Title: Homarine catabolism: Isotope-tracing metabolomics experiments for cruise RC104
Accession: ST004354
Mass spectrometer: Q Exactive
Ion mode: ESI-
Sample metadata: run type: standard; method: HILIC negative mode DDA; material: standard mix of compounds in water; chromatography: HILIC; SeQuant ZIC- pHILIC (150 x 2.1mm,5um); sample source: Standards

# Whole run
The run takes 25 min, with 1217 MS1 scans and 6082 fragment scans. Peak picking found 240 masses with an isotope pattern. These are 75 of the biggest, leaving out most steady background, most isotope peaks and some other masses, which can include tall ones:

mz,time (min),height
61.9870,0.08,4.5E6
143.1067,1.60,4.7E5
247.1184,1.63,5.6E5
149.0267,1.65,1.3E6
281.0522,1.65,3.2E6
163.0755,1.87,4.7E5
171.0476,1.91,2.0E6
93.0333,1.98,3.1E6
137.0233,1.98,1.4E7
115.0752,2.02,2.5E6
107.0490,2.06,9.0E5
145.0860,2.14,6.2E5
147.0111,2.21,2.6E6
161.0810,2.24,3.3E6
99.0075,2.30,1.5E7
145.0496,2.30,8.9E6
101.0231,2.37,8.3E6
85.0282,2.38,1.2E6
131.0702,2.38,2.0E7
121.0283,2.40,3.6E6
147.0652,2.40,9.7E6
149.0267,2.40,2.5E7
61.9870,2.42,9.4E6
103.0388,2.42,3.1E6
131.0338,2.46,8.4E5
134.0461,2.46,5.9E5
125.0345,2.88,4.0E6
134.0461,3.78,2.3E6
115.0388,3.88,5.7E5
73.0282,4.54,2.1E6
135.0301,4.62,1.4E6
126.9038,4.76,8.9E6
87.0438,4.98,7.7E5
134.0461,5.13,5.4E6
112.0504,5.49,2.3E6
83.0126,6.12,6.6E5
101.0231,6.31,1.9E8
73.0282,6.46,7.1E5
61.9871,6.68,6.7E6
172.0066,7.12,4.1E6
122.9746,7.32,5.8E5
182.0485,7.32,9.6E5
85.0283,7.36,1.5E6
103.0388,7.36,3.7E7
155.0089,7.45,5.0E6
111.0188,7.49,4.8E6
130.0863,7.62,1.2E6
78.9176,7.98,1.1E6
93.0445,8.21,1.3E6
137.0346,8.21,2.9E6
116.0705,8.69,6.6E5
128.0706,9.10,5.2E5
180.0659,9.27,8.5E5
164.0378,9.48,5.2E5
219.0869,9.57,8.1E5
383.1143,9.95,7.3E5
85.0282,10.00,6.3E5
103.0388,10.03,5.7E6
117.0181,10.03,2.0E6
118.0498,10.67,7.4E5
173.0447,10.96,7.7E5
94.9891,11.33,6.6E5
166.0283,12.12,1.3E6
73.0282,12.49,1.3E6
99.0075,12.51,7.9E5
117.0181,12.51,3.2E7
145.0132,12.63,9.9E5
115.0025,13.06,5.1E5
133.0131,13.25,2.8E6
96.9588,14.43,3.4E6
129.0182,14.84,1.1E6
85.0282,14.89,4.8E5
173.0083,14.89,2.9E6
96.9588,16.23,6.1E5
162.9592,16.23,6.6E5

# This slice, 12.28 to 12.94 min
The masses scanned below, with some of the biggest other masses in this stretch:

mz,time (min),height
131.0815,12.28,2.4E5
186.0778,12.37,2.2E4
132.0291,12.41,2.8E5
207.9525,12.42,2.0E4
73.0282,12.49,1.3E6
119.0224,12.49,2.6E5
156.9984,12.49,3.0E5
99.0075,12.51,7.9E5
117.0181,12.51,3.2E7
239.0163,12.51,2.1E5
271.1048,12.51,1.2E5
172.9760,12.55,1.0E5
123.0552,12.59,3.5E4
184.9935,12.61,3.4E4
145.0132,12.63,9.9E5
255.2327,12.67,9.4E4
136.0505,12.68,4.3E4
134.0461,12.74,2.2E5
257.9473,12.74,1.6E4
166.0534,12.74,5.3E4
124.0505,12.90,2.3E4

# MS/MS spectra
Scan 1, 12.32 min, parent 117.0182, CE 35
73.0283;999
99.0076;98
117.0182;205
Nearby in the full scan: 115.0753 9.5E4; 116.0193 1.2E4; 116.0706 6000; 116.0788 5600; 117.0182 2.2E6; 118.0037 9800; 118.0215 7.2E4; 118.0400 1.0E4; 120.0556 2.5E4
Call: Likely Succinic acid, O=C(O)CCC(=O)O (C4H6O4, [M-H]-).
Structure candidates for C4H6O4 [M-H]-, most likely first: Succinic acid, O=C(O)CCC(=O)O 72% | something else 28%
Annotated peaks: 73.0283 C3H5O2- (loss of CO2) | 99.0076 C4H3O3- (loss of H2O) | 117.0182 C4H5O4- precursor

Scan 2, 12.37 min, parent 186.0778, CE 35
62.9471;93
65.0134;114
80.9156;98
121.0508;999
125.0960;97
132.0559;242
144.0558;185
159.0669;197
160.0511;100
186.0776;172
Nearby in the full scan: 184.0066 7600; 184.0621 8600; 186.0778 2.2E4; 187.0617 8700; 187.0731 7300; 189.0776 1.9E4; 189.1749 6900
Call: C9H8N5-; most likely C9H9N5 as [M-H]-. No structure assigned. This scan alone may not settle the call.
Annotated peaks: 65.0134 C3HN2- | 121.0508 C5H5N4- (loss of C4H3N) | 132.0559 C7H6N3- (loss of C2H2N2) | 144.0558 C8H6N3- (loss of CH2N2) | 159.0669 C8H7N4- (loss of HCN) | 186.0776 C9H8N5- precursor

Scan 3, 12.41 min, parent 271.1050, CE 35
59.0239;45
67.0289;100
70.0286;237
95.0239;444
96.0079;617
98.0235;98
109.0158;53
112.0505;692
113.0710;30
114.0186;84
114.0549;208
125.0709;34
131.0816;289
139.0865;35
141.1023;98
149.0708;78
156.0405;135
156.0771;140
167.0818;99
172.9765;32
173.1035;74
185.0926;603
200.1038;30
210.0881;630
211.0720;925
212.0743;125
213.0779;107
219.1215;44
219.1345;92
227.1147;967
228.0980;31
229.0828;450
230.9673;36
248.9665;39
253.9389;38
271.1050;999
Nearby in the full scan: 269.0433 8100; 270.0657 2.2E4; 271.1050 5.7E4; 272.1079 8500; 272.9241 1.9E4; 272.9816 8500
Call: Candidate ion formulas, none certain: C10H15N4O5-, score 0.40. Losses from the precursor: CO2 to 227.1147. By mass alone: 114.0549 C5H8NO2-, 114.0186 C4H4NO3-, 70.0286 C3H4NO-, 67.0289 C3H3N2-.

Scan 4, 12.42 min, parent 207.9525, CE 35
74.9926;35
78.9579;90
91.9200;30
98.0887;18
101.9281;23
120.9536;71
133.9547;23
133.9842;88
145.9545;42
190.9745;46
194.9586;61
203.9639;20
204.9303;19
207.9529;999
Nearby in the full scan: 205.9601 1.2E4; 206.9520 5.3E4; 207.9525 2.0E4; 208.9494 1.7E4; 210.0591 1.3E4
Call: Likely inorganic or metal-containing ion.

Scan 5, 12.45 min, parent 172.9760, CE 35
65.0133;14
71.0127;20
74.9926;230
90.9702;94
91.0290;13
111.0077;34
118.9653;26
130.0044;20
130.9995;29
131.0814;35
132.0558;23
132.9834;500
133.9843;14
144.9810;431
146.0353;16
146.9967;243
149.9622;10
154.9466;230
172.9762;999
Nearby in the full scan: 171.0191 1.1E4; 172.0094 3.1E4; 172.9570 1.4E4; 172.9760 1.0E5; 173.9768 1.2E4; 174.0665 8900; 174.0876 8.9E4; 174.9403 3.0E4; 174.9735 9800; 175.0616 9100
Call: Losses from the precursor: CO to 144.9810. By mass alone: 111.0077 C5H3O3-.

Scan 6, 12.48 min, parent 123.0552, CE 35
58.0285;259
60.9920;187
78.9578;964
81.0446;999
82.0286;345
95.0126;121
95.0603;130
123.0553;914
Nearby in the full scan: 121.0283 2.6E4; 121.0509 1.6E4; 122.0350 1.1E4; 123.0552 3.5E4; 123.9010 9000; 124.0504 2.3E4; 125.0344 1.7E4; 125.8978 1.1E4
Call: C6H7N2O-; most likely C6H8N2O as [M-H]-. No structure assigned. This scan alone may not settle the call.
Annotated peaks: 58.0285 C2H4NO- (loss of C4H3N) | 81.0446 C4H5N2- (loss of C2H2O) | 82.0286 C4H4NO- (loss of C2H3N) | 95.0603 C5H7N2- (loss of CO) | 123.0553 C6H7N2O- precursor

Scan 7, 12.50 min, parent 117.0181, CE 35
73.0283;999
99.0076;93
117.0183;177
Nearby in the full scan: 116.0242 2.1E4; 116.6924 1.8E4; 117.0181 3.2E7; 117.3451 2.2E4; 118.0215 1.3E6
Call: Likely Succinic acid, O=C(O)CCC(=O)O (C4H6O4, [M-H]-).
Structure candidates for C4H6O4 [M-H]-, most likely first: Succinic acid, O=C(O)CCC(=O)O 72% | something else 28%
Annotated peaks: 73.0283 C3H5O2- (loss of CO2) | 99.0076 C4H3O3- (loss of H2O) | 117.0183 C4H5O4- precursor

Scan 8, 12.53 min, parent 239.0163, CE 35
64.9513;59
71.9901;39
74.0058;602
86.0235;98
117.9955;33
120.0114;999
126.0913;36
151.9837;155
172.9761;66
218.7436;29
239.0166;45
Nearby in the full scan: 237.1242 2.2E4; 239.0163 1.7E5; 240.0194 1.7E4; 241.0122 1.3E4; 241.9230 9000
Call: Putatively Cystine (C6H12N2O4S2, [M-H]-): NC(CSSCC(N)C(=O)O)C(=O)O Isomers are not excluded. Class: Carboxylic acids and derivatives.
Annotated peaks: 64.9513 HS2- | 71.9901 C2H2NS- | 74.0058 C2H4NS- | 86.0235 C3H4NO2- | 117.9955 C3H4NO2S- | 120.0114 C3H6NO2S- | 151.9837 C3H6NO2S2- (loss of C3H5NO2) | 239.0166 C6H11N2O4S2- precursor

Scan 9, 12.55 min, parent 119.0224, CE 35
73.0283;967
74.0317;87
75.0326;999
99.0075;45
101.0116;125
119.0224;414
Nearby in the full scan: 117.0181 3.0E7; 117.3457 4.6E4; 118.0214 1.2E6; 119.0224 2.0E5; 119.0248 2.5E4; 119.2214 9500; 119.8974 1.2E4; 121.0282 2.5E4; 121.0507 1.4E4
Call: Losses from the precursor: H2O to 101.0116, CO2 to 75.0326. By mass alone: 73.0283 C3H5O2-.

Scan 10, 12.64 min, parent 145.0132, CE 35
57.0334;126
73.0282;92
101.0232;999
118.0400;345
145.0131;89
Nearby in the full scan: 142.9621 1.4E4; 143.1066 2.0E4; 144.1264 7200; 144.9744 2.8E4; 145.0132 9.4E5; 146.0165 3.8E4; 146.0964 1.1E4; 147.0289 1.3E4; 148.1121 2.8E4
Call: Ion formula C5H5O5-; adduct and structure open.
Annotated peaks: 57.0334 C3H5O- (loss of C2O4) | 73.0282 C3H5O2- (loss of C2O3) | 101.0232 C4H5O3- (loss of CO2) | 145.0131 C5H5O5- precursor

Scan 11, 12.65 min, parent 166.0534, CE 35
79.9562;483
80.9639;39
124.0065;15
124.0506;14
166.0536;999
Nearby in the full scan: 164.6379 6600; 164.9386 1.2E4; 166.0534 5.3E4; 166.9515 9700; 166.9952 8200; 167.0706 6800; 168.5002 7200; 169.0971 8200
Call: Candidate ion formulas, none certain: C5H12NO3S-, score 0.46.

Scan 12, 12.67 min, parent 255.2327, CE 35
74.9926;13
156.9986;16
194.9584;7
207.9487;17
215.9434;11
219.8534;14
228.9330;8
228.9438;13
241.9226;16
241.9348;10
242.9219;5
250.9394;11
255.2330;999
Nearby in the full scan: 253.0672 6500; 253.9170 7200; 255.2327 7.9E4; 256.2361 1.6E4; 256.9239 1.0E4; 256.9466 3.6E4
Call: Ion formula probably C16H31O2-. This scan alone may not settle the call.

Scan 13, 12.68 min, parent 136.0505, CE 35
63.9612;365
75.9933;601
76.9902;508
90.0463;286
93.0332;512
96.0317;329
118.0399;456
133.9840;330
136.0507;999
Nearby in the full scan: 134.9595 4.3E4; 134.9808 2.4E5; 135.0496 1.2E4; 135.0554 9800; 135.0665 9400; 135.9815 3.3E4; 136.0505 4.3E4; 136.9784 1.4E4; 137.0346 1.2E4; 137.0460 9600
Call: Ion formula probably C6H6N3O-. This scan alone may not settle the call.

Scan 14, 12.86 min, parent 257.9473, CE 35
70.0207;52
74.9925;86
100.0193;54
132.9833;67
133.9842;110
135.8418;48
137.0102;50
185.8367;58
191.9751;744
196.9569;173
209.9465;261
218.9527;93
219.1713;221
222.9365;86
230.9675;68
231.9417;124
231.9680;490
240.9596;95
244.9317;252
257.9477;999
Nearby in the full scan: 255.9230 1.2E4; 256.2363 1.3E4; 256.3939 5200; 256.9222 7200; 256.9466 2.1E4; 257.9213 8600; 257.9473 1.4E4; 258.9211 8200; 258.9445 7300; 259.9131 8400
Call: Likely inorganic or metal-containing ion.

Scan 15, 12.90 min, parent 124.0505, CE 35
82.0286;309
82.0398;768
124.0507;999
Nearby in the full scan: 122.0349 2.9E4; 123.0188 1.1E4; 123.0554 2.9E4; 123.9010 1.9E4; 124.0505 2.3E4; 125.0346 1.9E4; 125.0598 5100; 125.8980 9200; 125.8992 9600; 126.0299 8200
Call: C5H6N3O-; most likely C5H7N3O as [M-H]-. No structure assigned.
Annotated peaks: 82.0286 C4H4NO- (loss of CH2N2) | 82.0398 C3H4N3- (loss of C2H2O) | 124.0507 C5H6N3O- precursor

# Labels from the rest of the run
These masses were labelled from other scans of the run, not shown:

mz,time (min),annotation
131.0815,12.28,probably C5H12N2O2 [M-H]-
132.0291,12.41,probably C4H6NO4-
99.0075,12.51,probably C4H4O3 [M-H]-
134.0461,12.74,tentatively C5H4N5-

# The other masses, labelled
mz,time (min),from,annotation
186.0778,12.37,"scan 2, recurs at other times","probably C9H9N5 [M-H]- (perhaps background, or a peak's tail)"
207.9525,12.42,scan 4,probably an inorganic or metal-containing ion
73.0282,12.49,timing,probably an in-source fragment of the molecule that gives 117.0181 (likely Succinic acid)
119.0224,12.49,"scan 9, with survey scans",probably an isotope peak of 117.0181
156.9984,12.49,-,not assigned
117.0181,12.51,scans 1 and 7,"likely Succinic acid, C4H6O4 [M-H]-"
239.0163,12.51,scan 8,"putatively Cystine, C6H12N2O4S2 [M-H]-"
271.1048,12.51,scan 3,not assigned
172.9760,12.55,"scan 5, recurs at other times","not assigned (perhaps background, or a peak's tail)"
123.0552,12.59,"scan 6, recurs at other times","probably C6H8N2O [M-H]- (perhaps background, or a peak's tail)"
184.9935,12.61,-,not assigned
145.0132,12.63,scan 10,C5H5O5-
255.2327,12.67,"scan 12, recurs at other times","tentatively C16H31O2- (perhaps background, or a peak's tail)"
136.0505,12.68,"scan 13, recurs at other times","tentatively C6H6N3O- (perhaps background, or a peak's tail)"
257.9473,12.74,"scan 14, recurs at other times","probably an inorganic or metal-containing ion (perhaps background, or a peak's tail)"
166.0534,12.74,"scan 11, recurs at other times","not assigned (perhaps background, or a peak's tail)"
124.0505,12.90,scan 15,probably C5H7N3O [M-H]-

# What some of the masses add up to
- At 12.51 min, 2 masses probably come from one molecule, likely Succinic acid (C4H6O4): 117.0181 [M-H]- and 73.0282 fragment.